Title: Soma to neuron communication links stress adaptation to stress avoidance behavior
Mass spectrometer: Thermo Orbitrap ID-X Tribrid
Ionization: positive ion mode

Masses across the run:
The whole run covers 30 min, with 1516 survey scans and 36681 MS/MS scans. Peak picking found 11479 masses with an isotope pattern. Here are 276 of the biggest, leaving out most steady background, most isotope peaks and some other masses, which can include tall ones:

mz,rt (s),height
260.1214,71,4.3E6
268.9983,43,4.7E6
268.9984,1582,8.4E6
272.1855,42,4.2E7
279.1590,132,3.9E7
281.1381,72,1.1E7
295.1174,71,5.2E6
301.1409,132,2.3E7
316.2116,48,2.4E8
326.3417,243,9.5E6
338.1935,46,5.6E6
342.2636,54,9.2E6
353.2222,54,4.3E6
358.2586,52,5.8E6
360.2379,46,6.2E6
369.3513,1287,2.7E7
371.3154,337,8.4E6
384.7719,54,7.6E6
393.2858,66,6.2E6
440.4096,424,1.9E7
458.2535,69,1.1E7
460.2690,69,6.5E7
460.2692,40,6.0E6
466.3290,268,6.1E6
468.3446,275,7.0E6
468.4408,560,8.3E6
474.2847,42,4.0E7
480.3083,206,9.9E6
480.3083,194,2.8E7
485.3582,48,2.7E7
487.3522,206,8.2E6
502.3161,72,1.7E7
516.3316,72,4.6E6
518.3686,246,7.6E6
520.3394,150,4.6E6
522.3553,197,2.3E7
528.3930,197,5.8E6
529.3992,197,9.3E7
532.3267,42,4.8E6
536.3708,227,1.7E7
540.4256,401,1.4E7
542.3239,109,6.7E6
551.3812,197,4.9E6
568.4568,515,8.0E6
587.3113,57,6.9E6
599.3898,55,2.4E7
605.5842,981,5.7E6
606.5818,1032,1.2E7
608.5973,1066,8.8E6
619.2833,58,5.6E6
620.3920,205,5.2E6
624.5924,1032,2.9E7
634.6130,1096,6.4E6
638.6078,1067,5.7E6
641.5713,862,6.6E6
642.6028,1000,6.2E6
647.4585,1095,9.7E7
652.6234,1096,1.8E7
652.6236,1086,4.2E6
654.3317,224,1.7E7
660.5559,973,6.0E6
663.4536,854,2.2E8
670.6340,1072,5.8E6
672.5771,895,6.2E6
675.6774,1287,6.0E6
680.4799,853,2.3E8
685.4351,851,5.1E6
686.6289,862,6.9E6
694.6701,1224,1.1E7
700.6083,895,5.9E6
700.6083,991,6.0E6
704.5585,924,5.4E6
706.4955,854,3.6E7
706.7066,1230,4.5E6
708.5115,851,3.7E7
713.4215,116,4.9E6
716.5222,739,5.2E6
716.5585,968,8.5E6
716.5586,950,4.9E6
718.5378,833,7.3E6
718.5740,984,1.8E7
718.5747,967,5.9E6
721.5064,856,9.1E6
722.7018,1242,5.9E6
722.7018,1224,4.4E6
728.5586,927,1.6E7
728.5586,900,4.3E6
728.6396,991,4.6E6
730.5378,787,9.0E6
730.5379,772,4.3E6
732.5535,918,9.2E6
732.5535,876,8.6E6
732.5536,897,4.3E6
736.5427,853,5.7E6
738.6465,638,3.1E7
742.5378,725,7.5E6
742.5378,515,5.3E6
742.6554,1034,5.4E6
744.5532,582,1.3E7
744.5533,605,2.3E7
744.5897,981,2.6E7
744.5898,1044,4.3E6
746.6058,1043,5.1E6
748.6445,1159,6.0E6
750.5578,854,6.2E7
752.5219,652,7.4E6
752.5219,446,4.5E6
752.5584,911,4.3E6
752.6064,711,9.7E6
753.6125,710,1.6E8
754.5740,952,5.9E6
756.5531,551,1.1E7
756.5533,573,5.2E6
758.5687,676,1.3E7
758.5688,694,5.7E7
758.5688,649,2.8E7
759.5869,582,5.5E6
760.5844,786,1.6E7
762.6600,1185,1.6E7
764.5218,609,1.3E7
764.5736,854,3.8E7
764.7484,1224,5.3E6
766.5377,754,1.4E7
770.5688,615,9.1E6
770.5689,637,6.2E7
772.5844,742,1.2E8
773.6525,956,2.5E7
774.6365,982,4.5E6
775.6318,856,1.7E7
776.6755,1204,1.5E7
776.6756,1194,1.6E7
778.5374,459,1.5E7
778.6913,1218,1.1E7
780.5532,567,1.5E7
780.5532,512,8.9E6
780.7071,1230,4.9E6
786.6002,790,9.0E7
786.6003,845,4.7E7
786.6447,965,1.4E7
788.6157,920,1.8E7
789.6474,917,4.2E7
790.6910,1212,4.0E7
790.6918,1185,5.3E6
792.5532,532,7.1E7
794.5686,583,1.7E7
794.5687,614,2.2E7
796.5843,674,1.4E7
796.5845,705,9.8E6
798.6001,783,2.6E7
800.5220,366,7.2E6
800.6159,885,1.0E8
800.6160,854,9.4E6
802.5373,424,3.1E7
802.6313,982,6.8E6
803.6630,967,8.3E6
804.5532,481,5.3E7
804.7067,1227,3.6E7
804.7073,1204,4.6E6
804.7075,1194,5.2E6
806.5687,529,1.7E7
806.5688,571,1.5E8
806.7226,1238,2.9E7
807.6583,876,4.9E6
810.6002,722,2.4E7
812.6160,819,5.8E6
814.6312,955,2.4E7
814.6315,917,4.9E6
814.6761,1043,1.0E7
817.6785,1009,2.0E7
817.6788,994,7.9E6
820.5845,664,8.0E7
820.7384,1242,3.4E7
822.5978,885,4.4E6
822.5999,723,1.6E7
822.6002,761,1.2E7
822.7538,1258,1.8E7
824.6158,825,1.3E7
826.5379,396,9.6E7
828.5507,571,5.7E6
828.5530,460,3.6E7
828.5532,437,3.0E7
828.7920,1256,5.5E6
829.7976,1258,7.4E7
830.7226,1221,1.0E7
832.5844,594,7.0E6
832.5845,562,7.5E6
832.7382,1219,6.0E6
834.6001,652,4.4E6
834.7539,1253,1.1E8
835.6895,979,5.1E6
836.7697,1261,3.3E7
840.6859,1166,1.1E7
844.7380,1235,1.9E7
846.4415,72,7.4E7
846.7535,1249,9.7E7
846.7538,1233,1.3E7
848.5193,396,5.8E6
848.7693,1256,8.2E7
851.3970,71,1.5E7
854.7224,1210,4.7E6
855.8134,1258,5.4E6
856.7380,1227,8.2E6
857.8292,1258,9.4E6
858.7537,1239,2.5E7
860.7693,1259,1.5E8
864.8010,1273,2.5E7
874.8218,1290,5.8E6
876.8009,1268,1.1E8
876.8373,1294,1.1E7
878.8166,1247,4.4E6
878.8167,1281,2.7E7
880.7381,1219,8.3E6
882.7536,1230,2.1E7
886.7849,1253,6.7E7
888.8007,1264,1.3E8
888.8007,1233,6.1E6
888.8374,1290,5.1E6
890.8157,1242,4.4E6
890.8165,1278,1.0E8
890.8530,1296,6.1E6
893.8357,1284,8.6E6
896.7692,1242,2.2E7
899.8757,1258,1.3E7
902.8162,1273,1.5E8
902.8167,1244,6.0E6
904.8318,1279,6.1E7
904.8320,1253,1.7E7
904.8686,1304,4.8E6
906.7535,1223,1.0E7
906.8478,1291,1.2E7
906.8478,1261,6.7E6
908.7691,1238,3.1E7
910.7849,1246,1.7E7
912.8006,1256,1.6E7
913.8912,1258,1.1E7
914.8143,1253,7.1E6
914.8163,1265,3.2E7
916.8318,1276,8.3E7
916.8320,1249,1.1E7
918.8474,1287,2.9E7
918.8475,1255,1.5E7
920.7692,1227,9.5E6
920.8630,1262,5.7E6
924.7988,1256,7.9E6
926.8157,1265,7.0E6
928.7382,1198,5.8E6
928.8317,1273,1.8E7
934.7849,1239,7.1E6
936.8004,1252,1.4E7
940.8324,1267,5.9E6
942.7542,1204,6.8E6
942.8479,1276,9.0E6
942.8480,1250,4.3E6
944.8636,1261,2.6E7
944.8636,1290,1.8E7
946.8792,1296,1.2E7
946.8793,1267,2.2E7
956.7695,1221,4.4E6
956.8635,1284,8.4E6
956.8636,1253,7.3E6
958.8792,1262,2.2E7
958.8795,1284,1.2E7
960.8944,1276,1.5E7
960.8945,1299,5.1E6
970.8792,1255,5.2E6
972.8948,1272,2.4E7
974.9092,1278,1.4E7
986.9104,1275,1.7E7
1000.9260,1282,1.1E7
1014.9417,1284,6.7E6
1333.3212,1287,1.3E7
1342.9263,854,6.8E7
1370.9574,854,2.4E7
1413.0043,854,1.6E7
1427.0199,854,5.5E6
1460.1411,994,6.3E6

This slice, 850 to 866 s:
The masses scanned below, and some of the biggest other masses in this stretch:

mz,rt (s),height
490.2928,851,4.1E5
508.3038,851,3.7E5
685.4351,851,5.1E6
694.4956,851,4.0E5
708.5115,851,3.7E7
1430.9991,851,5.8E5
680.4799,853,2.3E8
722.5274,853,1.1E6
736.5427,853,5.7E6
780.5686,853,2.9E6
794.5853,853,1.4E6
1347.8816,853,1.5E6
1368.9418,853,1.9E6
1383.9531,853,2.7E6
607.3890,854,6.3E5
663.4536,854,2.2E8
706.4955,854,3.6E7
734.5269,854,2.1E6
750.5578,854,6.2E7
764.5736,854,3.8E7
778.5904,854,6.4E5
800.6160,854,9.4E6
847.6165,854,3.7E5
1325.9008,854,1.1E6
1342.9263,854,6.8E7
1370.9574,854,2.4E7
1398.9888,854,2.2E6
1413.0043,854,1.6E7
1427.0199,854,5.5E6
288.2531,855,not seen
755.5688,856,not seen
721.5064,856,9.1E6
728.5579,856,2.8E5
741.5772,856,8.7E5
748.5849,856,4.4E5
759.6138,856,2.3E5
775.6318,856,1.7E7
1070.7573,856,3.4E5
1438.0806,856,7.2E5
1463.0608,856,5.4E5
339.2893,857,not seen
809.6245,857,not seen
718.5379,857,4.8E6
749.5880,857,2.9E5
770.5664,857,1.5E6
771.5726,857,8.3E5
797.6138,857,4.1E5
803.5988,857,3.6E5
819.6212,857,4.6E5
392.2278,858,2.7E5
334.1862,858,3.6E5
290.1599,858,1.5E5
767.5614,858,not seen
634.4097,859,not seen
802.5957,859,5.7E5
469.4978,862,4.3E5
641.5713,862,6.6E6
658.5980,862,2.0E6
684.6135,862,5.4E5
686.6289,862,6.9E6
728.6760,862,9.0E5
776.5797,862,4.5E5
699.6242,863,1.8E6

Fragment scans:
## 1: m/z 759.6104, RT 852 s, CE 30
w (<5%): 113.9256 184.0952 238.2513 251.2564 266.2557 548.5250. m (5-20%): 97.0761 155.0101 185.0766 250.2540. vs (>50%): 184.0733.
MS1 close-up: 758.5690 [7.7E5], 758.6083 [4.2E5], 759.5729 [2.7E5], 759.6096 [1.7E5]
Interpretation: Ion formula probably C43H85NO7P+. The spectrum may be mixed.

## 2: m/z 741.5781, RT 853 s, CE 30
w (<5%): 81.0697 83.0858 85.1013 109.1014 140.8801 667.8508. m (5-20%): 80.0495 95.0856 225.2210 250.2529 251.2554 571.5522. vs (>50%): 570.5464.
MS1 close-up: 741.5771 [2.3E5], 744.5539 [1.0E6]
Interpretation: Ion formula probably C43H82O7P+. This ion alone may not settle the call.

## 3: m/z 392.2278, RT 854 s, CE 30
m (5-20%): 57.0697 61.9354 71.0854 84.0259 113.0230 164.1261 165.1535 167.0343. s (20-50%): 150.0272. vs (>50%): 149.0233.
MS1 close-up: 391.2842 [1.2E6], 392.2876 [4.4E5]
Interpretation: Ion formula probably C18H34NO8+. This spectrum alone may not be enough to confirm it. Estimated probability 0.67.
Fragment ions: 57.0697: C4H9+; 71.0854: C5H11+; 113.0230: C5H5O3+; 149.0233: C8H5O3+; 167.0343: C8H7O4+

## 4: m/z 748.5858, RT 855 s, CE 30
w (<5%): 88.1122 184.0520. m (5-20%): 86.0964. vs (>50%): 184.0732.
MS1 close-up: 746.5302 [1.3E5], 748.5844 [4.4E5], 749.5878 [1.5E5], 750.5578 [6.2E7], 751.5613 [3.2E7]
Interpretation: Lipid: PC 33:0 (C41H82NO8P, [M+H]+).
Fragment ions: 86.0964: C5H12N+; 184.0732: C5H15NO4P+

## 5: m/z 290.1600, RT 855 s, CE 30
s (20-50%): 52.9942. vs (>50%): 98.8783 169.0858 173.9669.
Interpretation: Composition C13H24NO6+; not identified further. This scan alone may not settle the call. Much of the strong signal is not assigned to this ion.

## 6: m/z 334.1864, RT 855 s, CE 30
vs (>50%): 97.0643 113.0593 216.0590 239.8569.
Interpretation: C15H28NO7+; most likely C15H24O7 as [M+NH4]+. No structure assigned. This scan alone may not settle the call. Estimated probability 0.75.
Fragment ions: 97.0643: C6H9O+; 113.0593: C6H9O2+

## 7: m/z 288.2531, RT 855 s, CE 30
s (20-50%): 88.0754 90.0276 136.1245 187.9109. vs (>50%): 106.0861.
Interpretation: C16H34NO3+; most likely C16H33NO3 as [M+H]+. No structure assigned. Estimated probability 0.98.
Candidates for C16H33NO3 [M+H]+, with the chance of each: 0.32 Lauryl diethanolamide, CCCCCCCCCCCC(=O)N(CCO)CCO; 0.68 something else
Fragment ions: 88.0754: C4H10NO+; 106.0861: C4H12NO2+

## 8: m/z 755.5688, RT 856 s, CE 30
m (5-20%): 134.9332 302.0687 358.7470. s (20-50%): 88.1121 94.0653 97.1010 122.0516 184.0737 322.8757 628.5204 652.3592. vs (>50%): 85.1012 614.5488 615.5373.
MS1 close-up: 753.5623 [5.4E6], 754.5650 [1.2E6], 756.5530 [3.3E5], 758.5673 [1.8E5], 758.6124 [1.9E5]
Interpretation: Losses from the precursor: C2H8NO4P to 614.5488. By mass alone: 97.1010 C7H13+, 94.0653 C6H8N+, 88.1121 C5H14N+, 85.1012 C6H13+.

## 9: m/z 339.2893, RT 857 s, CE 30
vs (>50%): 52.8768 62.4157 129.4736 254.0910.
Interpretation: Ion formula probably C21H39O3+. This scan alone may not settle the call. Much of the strong signal is not assigned to this ion.

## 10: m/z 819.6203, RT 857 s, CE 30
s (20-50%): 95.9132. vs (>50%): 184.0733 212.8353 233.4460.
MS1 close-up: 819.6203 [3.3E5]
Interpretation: Ion formula probably C44H88N2O9P+. This ion alone may not settle the call. Much of the strong signal is not assigned to this ion.

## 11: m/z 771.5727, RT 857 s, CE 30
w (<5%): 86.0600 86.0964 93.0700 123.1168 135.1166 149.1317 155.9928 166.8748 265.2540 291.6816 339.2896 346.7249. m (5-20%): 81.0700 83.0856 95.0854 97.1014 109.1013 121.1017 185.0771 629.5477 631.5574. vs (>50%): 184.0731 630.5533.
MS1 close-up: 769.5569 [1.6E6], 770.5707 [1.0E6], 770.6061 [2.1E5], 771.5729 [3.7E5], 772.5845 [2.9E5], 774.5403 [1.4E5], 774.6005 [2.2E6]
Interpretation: Composition C43H81NO8P+; not identified further. What was isolated is the M+1 isotope of that ion. Estimated probability 0.98.

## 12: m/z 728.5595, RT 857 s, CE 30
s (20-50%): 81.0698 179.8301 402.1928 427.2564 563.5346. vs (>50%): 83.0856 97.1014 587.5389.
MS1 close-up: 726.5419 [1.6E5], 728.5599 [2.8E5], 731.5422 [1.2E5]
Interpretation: Composition C41H79NO7P+; not identified further. Estimated probability 0.99.
Fragment ions: 81.0698: C6H9+; 83.0856: C6H11+; 97.1014: C7H13+; 587.5389: C39H71O3+

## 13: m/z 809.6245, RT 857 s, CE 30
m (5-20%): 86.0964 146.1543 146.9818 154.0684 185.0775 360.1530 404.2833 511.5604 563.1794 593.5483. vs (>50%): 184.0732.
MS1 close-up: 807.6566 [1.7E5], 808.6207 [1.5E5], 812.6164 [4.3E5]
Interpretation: Ion formula probably C47H87NO7P+.

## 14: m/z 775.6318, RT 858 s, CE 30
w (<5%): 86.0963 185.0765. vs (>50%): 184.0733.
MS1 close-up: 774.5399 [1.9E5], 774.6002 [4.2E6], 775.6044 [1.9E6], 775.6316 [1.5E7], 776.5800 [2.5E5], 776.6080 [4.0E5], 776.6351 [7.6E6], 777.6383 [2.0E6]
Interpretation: Probably SM 38:1;O3, C43H88N2O7P, as [M]+. Estimated probability 0.85.
Fragment ions: 184.0733: C5H15NO4P+

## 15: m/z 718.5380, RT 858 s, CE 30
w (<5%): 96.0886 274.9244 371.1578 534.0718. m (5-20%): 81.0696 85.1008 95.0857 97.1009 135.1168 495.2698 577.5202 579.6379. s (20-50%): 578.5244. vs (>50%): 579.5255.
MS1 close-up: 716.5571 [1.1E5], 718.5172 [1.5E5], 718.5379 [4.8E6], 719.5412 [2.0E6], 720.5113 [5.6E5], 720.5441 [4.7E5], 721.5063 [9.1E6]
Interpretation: Composition C39H77NO8P+; not identified further. Estimated probability 0.98.
Fragment ions: 81.0696: C6H9+; 85.1008: C6H13+; 95.0857: C7H11+; 97.1009: C7H13+; 135.1168: C10H15+

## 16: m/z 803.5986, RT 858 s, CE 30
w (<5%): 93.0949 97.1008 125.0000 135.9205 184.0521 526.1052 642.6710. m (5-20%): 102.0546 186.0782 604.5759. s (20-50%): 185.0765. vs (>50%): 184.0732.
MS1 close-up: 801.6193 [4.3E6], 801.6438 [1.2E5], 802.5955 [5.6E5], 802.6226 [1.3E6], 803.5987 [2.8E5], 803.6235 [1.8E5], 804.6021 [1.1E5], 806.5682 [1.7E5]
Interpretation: Probably PC 36:2;O, C44H84NO9P, as [M+H]+. What was isolated is the M+1 isotope of that ion. Estimated probability 0.87.

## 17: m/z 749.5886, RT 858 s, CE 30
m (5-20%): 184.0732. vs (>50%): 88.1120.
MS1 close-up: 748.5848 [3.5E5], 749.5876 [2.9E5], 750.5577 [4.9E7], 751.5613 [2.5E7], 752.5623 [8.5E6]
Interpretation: Probably PC 33:0, C41H82NO8P, as [M+H]+. What was isolated is the M+1 isotope of that ion. Estimated probability 0.89.

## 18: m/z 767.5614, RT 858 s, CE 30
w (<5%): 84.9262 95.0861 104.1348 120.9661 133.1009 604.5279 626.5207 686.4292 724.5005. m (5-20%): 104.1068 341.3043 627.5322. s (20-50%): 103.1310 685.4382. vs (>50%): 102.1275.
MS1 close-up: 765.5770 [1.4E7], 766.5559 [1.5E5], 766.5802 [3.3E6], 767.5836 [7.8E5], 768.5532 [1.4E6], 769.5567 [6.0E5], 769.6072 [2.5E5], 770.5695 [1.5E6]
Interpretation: By mass alone: 104.1068 C5H14NO+, 102.1275 C6H16N+. Often a marker: 104.1068 (choline); isomers are possible.

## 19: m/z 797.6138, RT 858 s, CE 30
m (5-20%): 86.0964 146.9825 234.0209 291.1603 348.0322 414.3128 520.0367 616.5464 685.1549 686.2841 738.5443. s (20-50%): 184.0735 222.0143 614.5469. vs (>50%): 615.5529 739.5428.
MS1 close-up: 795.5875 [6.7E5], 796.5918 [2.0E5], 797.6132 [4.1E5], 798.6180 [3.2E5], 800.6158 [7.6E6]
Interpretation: Ion formula probably C43H87N2NaO7P+.

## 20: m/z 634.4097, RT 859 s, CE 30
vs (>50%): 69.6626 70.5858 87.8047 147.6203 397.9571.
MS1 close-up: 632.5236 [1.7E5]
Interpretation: Ion formula probably C32H61NO9P+. This scan alone may not settle the call. Much of the strong signal is not assigned to this ion.

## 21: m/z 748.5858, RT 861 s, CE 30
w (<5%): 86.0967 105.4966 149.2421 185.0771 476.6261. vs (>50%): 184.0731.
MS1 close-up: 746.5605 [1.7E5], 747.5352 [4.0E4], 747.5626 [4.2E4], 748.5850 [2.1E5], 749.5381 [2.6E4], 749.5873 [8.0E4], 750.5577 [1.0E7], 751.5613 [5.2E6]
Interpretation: C41H83NO8P+; most likely C41H82NO8P as [M+H]+. No structure assigned. Estimated probability 0.99.
Fragment ions: 86.0967: C5H12N+; 184.0731: C5H15NO4P+

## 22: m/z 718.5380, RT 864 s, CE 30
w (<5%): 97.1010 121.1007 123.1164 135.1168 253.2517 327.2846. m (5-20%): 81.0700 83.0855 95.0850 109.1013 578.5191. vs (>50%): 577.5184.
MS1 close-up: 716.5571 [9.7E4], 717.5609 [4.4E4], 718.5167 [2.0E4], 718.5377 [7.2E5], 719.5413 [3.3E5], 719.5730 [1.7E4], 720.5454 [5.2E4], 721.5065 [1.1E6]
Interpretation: [M+H]+ of PE 34:1, C39H76NO8P (rule-based lipid annotation).
Fragment ions: 81.0700: C6H9+; 83.0855: C6H11+; 95.0850: C7H11+; 97.1010: C7H13+; 109.1013: C8H13+; 135.1168: C10H15+; 577.5184: C37H69O4+

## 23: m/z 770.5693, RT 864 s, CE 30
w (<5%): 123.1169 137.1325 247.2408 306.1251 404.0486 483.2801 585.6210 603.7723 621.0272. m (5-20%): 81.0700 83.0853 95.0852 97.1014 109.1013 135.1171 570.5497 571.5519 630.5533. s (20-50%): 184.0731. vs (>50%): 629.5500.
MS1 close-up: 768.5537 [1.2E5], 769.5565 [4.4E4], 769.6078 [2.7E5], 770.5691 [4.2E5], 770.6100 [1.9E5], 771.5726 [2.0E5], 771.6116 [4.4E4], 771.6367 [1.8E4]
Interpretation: Composition C43H81NO8P+; not identified further. Estimated probability 1.00. Likely class: Glycerophospholipids.
Fragment ions: 81.0700: C6H9+; 83.0853: C6H11+; 95.0852: C7H11+; 97.1014: C7H13+; 109.1013: C8H13+; 123.1169: C9H15+; 135.1171: C10H15+; 184.0731: C5H15NO4P+; 629.5500: C41H73O4+

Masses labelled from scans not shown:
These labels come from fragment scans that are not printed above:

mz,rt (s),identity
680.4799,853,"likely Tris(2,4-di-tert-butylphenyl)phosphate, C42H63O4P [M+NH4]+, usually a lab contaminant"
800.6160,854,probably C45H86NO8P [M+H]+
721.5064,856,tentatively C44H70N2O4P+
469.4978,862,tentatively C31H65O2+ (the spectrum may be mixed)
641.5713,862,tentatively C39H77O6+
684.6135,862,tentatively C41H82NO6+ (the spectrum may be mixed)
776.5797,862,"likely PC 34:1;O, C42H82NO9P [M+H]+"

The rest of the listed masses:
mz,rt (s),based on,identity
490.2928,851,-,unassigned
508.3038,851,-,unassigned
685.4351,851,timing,"probably [M+Na]+ of the molecule that gives 680.4799 (likely Tris(2,4-di-tert-butylphenyl)phosphate), usually a lab contaminant"
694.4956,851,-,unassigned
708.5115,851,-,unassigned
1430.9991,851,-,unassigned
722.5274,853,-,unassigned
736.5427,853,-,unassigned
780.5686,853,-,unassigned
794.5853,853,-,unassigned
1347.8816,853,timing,"probably [2M+Na]+ of the molecule that gives 680.4799 (likely Tris(2,4-di-tert-butylphenyl)phosphate), usually a lab contaminant"
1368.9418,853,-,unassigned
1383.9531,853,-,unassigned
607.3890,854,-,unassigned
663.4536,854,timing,"probably [M+H]+ of the molecule that gives 680.4799 (likely Tris(2,4-di-tert-butylphenyl)phosphate), usually a lab contaminant"
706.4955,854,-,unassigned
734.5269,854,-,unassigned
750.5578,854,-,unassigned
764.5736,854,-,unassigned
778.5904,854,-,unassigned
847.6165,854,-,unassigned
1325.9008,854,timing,"probably [2M+H]+ of the molecule that gives 680.4799 (likely Tris(2,4-di-tert-butylphenyl)phosphate), usually a lab contaminant"
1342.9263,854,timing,"probably [2M+NH4]+ of the molecule that gives 680.4799 (likely Tris(2,4-di-tert-butylphenyl)phosphate), usually a lab contaminant"
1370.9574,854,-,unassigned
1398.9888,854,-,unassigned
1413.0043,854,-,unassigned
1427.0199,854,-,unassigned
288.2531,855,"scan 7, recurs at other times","probably C16H33NO3 [M+H]+ (not in the survey scan, so doubtful) (perhaps background, or a peak's tail)"
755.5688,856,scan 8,unassigned
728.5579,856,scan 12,C41H79NO7P+
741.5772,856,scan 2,tentatively C43H82O7P+
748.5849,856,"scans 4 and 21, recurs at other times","PC 33:0, C41H82NO8P [M+H]+ (perhaps background, or a peak's tail)"
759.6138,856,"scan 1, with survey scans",probably an isotope peak of 758.6110
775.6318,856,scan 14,"likely SM 38:1;O3, C43H88N2O7P [M]+"
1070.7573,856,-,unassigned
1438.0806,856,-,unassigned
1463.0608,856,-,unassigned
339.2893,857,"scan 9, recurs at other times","tentatively C21H39O3+ (the spectrum may be mixed) (not in the survey scan, so doubtful) (perhaps background, or a peak's tail)"
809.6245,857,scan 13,"perhaps an isotope peak of C47H87NO7P+ (not in the survey scan, so doubtful)"
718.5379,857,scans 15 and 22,"PE 34:1, C39H76NO8P [M+H]+"
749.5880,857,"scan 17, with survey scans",probably an isotope peak of 748.5849
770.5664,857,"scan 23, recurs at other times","C43H81NO8P+ (perhaps background, or a peak's tail)"
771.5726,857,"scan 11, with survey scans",probably an isotope peak of 770.5664
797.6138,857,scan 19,tentatively C43H87N2NaO7P+
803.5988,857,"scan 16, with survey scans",probably an isotope peak of 802.5957
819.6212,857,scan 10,tentatively C44H88N2O9P+ (the spectrum may be mixed)
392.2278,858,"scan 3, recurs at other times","tentatively C18H34NO8+ (perhaps background, or a peak's tail)"
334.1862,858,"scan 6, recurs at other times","probably C15H24O7 [M+NH4]+ (perhaps background, or a peak's tail)"
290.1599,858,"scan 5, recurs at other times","probably C13H24NO6+ (the spectrum may be mixed) (perhaps background, or a peak's tail)"
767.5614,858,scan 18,unassigned
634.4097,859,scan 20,"tentatively C32H61NO9P+ (the spectrum may be mixed) (not in the survey scan, so doubtful)"
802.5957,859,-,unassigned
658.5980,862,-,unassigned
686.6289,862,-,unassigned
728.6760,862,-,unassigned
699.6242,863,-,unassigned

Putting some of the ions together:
- At 853 s, 6 masses probably come from one molecule, likely Tris(2,4-di-tert-butylphenyl)phosphate (C42H63O4P), usually a lab contaminant: 680.4799 [M+NH4]+, 663.4536 [M+H]+, 685.4351 [M+Na]+, 1325.9008 [2M+H]+, 1347.8816 [2M+Na]+ and 1342.9263 [2M+NH4]+.